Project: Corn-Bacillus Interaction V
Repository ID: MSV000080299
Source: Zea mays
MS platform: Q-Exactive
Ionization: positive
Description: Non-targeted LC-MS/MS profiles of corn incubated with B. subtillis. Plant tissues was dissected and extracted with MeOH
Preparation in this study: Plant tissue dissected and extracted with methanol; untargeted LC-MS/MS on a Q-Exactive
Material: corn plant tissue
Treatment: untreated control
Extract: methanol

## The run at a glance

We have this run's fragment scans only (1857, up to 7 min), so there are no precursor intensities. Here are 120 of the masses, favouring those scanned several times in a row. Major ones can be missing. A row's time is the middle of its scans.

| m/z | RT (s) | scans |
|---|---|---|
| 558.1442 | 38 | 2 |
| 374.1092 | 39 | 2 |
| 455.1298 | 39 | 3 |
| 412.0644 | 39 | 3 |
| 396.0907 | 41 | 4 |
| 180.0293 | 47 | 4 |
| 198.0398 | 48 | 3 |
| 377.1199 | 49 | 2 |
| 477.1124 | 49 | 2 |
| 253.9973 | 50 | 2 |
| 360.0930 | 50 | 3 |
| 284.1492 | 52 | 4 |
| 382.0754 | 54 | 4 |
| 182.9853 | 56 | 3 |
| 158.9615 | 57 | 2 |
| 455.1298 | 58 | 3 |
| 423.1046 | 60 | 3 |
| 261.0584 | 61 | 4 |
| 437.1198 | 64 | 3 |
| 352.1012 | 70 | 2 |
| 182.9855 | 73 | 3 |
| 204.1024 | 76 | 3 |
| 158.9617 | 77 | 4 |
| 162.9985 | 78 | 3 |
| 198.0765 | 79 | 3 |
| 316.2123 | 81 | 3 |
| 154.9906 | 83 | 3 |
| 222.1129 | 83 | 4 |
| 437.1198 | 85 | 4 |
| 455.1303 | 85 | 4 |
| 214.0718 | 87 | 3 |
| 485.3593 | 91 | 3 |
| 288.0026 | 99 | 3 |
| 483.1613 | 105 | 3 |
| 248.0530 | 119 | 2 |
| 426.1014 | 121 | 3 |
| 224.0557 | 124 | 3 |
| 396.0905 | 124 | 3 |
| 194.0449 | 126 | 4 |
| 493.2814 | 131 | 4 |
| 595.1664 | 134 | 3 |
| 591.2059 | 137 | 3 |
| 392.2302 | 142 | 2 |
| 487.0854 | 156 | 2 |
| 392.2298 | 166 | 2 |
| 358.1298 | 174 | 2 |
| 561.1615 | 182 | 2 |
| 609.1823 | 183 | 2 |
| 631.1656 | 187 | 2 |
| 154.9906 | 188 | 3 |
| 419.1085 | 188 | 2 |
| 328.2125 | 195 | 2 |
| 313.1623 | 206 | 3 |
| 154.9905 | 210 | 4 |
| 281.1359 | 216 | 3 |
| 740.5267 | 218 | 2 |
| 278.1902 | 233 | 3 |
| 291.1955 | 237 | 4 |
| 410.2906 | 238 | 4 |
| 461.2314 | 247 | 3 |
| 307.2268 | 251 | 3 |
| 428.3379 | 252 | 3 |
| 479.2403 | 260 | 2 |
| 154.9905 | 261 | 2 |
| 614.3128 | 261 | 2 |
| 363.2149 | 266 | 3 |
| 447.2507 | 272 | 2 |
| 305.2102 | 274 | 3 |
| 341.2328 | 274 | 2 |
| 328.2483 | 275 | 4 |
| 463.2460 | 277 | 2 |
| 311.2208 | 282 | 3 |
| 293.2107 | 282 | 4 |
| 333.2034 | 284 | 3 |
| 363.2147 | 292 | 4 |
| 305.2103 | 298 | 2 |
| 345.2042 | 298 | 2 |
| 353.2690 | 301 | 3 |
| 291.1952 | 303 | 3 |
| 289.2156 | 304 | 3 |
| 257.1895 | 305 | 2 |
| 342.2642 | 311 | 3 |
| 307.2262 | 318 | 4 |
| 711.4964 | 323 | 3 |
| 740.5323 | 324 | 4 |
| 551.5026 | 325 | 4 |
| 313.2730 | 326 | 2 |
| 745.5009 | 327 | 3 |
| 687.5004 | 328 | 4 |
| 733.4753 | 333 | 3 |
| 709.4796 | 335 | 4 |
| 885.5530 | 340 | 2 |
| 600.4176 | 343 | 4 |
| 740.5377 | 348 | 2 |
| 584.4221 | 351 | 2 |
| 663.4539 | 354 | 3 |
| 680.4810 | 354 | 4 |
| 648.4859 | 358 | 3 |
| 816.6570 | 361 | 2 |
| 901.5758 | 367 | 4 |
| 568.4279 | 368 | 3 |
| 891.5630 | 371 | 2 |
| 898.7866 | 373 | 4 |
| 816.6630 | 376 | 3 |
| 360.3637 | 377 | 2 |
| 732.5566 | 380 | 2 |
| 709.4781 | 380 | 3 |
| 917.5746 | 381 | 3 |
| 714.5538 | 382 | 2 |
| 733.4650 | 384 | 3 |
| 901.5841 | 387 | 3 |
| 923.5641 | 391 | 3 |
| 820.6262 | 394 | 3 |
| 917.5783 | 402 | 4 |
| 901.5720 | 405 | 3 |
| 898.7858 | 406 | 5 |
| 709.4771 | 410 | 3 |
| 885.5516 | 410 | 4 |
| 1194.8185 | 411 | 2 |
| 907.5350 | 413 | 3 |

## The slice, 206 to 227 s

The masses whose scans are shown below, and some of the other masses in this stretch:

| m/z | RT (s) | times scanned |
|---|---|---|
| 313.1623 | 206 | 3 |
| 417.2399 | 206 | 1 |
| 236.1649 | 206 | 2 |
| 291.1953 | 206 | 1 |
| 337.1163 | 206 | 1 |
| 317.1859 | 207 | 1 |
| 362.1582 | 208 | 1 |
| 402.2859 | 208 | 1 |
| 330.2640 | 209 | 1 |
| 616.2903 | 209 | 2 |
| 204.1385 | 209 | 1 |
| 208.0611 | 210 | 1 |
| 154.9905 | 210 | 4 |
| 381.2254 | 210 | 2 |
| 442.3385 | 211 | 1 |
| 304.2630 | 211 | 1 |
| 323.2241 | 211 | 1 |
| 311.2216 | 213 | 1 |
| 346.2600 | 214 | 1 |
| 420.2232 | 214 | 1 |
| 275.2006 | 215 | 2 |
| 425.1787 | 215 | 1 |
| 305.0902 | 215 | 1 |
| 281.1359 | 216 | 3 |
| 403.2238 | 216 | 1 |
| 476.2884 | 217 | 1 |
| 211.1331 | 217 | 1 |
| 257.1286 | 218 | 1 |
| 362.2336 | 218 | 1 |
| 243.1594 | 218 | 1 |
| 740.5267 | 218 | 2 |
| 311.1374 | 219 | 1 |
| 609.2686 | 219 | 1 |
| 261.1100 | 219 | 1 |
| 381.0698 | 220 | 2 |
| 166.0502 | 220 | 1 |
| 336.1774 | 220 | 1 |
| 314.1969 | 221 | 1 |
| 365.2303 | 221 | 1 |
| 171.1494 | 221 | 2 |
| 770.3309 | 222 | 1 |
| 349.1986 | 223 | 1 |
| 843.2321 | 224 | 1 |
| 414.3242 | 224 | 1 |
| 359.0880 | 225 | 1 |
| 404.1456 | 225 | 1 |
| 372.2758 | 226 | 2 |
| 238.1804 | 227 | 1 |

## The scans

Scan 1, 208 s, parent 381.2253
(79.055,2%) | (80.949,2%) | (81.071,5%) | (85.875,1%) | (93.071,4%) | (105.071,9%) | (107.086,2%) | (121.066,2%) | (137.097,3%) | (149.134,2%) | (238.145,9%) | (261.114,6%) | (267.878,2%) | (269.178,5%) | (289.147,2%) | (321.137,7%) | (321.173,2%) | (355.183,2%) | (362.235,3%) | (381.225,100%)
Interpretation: By mass alone: 107.086 C8H11+, 93.071 C7H9+, 81.071 C6H9+, 79.055 C6H7+.

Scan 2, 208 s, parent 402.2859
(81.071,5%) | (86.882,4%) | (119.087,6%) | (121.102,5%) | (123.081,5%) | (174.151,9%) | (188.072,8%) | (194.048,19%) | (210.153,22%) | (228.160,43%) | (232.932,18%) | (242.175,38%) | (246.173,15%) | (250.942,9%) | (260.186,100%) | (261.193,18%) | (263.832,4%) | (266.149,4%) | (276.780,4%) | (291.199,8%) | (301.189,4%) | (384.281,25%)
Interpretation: Tentative formulas, best first: C21H40NO6+ 0.30. By mass alone: 123.081 C8H11O+, 121.102 C9H13+, 81.071 C6H9+.

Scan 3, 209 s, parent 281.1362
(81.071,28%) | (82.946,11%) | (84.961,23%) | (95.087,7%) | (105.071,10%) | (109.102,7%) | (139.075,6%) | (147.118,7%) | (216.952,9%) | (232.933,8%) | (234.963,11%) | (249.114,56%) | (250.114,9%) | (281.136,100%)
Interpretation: Ion formula C13H22NaO5+; adduct and structure open. This scan alone may not settle the call.

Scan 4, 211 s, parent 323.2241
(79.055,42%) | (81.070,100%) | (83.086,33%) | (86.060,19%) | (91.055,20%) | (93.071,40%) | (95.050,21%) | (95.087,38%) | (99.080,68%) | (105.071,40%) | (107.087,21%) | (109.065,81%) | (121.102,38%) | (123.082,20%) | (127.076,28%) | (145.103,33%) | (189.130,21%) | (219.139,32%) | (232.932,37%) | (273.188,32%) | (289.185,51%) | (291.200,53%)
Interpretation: By mass alone: 127.076 C7H11O2+, 109.065 C7H9O+, 107.087 C8H11+, 95.087 C7H11+, 95.050 C6H7O+, 93.071 C7H9+, 91.055 C7H7+, 86.060 C4H8NO+, 83.086 C6H11+, 81.070 C6H9+, 79.055 C6H7+.

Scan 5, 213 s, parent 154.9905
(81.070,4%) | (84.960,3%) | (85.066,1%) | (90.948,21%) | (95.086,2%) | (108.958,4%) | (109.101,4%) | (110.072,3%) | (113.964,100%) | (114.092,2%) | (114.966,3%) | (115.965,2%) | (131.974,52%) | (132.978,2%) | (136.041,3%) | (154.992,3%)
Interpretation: Likely inorganic or metal-containing ion.

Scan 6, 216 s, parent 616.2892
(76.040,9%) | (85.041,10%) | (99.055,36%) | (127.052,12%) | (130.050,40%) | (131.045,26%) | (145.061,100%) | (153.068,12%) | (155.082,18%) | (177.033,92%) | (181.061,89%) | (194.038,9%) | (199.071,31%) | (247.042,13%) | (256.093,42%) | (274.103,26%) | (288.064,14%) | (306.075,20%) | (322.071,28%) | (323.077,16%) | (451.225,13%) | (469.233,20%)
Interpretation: By mass alone: 145.061 C5H9N2O3+, 130.050 C5H8NO3+, 99.055 C4H7N2O+, 76.040 C2H6NO2+.

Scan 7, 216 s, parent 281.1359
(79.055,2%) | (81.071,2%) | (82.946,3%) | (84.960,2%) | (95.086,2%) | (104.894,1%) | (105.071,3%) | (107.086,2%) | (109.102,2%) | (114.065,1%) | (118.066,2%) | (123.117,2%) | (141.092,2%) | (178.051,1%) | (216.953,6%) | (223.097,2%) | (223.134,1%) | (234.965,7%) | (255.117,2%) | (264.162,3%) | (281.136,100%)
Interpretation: Tentative composition C13H22NaO5+. This scan alone may not settle the call.

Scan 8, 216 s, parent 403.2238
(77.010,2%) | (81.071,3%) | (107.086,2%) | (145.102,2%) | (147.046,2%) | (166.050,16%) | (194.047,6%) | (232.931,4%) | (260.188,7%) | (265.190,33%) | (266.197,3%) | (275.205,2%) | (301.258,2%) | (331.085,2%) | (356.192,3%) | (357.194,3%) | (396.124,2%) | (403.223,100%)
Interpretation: Tentative composition C25H32NaO3+. This ion alone may not settle the call.

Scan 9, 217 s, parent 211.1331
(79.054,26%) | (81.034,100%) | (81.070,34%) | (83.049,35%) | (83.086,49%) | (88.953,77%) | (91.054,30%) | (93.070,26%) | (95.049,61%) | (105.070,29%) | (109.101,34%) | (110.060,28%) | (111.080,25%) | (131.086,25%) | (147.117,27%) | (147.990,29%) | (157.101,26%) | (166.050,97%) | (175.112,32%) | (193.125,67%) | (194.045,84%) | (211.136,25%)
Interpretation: Tentatively 2-furan-octanoic acid, O=C(O)CCCCCCCc1ccco1 (C12H18O3, [M+H]+).
Fragment ions:
  79.054 C6H7+ loss of C6H12O3
  81.034 C5H5O+ loss of C7H14O2
  81.070 C6H9+ loss of C6H10O3
  83.049 C5H7O+ loss of C7H12O2
  83.086 C6H11+ loss of C6H8O3
  91.054 C7H7+ loss of C5H12O3
  93.070 C7H9+ loss of C5H10O3
  95.049 C6H7O+ loss of C6H12O2
  105.070 C8H9+ loss of C4H10O3
  109.101 C8H13+ loss of C4H6O3
  111.080 C7H11O+ loss of C5H8O2
  131.086 C10H11+
  147.117 C11H15+ loss of CH2O2 + H2O
  157.101 C12H13+ loss of 3 H2O
  175.112 C12H15O+ loss of 2 H2O
Chance of each structure for C12H18O3 [M+H]+:
  52% 2-furan-octanoic acid, O=C(O)CCCCCCCc1ccco1
  48% other

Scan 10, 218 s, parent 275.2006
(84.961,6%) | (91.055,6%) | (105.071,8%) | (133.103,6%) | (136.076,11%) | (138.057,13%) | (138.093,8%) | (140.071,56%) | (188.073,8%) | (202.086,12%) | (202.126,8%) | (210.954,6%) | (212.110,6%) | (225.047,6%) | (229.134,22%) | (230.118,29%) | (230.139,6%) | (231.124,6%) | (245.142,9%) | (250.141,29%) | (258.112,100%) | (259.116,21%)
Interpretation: Tentative composition C18H27O2+. This scan alone may not settle the call. Much of the strong signal is not assigned to this ion.

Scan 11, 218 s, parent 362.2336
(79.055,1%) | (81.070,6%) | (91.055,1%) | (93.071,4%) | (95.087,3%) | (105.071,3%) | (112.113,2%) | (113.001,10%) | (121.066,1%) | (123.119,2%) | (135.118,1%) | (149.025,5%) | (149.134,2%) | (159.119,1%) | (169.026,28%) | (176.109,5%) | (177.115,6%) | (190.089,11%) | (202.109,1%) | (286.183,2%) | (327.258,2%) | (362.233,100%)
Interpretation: Tentative composition C21H32NO4+. This scan alone may not settle the call.

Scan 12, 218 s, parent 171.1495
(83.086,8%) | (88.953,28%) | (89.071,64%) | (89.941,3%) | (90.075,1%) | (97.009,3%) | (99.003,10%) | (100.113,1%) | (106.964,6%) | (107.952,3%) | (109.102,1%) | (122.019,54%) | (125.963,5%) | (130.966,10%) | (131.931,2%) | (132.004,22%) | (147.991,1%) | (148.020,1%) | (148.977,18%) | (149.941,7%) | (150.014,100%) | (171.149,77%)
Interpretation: Tentative composition C9H19N2O+. The call may need more than this one scan. Much of the strong signal is not assigned to this ion.

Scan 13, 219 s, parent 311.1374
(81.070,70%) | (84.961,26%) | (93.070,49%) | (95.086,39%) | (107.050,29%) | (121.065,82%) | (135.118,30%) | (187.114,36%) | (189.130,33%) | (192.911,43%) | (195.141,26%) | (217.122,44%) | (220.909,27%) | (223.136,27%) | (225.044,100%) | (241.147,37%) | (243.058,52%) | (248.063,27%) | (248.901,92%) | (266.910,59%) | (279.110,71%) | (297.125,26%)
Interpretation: Ion formula C16H20N2NaO3+; adduct and structure open. This ion alone may not settle the call.

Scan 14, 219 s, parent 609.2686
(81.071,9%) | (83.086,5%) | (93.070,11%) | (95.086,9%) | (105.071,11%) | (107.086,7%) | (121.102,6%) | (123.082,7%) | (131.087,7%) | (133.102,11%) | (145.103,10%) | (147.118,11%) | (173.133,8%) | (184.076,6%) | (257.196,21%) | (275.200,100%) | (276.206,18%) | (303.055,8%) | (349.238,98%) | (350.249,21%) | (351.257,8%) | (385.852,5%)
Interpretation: C27H46O13P+; most likely C27H45O13P as [M+H]+. No structure assigned.
Fragment ions:
  81.071 C6H9+
  83.086 C6H11+
  93.070 C7H9+
  95.086 C7H11+
  105.071 C8H9+
  107.086 C8H11+
  121.102 C9H13+
  133.102 C10H13+
  147.118 C11H15+
  173.133 C13H17+
  275.200 C18H27O2+
  349.238 C21H33O4+

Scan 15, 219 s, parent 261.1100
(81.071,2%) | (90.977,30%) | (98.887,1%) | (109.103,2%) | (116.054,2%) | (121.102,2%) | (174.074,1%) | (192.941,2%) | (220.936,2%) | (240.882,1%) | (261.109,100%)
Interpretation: Likely inorganic or metal-containing ion.

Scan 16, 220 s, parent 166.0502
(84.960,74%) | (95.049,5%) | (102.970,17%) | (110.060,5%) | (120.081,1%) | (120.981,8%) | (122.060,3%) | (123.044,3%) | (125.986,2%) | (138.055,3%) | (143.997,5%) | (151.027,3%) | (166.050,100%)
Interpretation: Reads as calcium adduct ion (CaC2H12N3O3+).

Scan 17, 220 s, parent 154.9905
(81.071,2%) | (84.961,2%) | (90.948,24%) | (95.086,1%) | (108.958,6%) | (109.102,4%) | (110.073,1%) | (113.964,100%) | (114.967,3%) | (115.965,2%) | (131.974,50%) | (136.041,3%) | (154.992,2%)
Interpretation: Likely inorganic or metal-containing ion.

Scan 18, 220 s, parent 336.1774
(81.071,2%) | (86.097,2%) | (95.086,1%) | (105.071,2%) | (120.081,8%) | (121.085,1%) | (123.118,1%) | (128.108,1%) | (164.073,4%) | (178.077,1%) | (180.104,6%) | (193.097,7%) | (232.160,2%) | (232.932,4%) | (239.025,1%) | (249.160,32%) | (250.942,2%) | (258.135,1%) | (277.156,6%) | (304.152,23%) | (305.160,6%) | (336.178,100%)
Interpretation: Tentative composition C16H27NNaO5+. This ion alone may not settle the call.

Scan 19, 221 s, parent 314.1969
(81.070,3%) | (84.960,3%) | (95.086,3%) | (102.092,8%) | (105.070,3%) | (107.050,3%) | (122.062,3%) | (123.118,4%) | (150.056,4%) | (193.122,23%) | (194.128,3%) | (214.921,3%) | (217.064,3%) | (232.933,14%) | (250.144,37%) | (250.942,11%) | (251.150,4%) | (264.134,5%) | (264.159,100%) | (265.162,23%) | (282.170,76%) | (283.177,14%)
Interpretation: Tentative composition C16H28NO5+.
Fragment ions:
  102.092 C5H12NO+
  193.122 C12H17O2+ loss of C4H11NO3
  250.144 C14H20NO3+
  264.159 C15H22NO3+
  282.170 C15H24NO4+ loss of CH4O
  283.177 C15H25NO4+•

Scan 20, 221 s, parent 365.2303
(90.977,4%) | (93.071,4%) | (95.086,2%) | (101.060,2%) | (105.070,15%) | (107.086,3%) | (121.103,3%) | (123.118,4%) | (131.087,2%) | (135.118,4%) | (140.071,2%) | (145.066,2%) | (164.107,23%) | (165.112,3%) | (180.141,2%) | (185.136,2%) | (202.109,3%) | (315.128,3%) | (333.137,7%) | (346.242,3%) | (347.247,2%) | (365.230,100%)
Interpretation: Tentative composition C19H34NaO5+. This ion alone may not settle the call.

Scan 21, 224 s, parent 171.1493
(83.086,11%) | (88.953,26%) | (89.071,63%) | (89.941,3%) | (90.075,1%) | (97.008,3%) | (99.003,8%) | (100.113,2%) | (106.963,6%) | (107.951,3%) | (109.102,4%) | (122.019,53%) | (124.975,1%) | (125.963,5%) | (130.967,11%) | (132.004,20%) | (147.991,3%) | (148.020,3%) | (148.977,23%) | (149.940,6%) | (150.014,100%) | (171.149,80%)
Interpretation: Tentative composition C9H19N2O+. The call may need more than this one scan. Much of the strong signal is not assigned to this ion.

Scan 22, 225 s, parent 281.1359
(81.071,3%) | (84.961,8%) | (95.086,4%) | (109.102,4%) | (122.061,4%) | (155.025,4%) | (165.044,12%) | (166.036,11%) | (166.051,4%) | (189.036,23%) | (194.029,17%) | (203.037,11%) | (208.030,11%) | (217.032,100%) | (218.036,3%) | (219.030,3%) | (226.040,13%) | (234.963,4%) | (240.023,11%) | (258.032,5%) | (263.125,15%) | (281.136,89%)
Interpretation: Tentative composition C13H22NaO5+. This scan alone may not settle the call. Much of the strong signal is not assigned to this ion.

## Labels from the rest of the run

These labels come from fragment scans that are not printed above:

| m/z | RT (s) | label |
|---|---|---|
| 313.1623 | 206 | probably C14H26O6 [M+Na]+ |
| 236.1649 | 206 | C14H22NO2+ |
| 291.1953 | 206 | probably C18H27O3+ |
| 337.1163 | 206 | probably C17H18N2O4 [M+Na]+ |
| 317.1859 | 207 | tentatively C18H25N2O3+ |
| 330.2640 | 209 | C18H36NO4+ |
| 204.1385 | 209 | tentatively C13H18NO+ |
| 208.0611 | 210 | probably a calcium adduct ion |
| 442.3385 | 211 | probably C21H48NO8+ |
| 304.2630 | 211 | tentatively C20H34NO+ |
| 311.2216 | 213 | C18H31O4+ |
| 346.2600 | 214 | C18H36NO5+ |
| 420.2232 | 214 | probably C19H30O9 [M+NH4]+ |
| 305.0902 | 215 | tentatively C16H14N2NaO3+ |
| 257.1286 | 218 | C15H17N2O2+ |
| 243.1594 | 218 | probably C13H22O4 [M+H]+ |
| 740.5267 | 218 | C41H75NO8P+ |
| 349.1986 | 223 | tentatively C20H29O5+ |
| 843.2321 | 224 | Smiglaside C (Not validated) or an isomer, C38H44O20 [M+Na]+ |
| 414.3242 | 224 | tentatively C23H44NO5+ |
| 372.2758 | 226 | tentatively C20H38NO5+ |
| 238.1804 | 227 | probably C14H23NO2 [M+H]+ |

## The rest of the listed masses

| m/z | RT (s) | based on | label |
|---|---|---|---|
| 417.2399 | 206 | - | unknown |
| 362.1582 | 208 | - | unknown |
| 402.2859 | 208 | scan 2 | unknown |
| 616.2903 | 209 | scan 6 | unknown |
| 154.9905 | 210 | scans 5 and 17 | probably an inorganic or metal-containing ion |
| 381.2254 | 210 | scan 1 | unknown |
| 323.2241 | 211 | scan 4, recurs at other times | unknown (perhaps background, or a peak's tail) |
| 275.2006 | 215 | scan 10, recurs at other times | tentatively C18H27O2+ (the spectrum may be mixed) (perhaps background, or a peak's tail) |
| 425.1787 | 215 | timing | probably [M+Na]+ of the molecule that gives 420.2232 (C19H30O9) |
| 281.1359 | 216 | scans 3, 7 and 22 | probably C13H22NaO5+ |
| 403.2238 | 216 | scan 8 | tentatively C25H32NaO3+ |
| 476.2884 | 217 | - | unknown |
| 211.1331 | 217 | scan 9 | tentatively 2-furan-octanoic acid, C12H18O3 [M+H]+ |
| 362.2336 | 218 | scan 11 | tentatively C21H32NO4+ |
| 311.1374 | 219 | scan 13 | probably C16H20N2NaO3+ |
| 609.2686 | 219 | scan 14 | probably C27H45O13P [M+H]+ |
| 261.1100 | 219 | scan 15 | probably an inorganic or metal-containing ion |
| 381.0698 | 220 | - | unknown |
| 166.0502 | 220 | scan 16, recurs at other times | probably a calcium adduct ion (perhaps background, or a peak's tail) |
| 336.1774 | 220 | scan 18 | tentatively C16H27NNaO5+ |
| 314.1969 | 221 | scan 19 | tentatively C16H28NO5+ |
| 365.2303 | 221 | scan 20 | tentatively C19H34NaO5+ |
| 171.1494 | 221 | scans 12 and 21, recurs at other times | tentatively C9H19N2O+ (the spectrum may be mixed) (perhaps background, or a peak's tail) |
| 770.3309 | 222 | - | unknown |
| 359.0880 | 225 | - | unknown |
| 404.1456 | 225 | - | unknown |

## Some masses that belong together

- At 214 s, 2 masses probably come from one molecule, C19H30O9: 420.2232 [M+NH4]+ and 425.1787 [M+Na]+.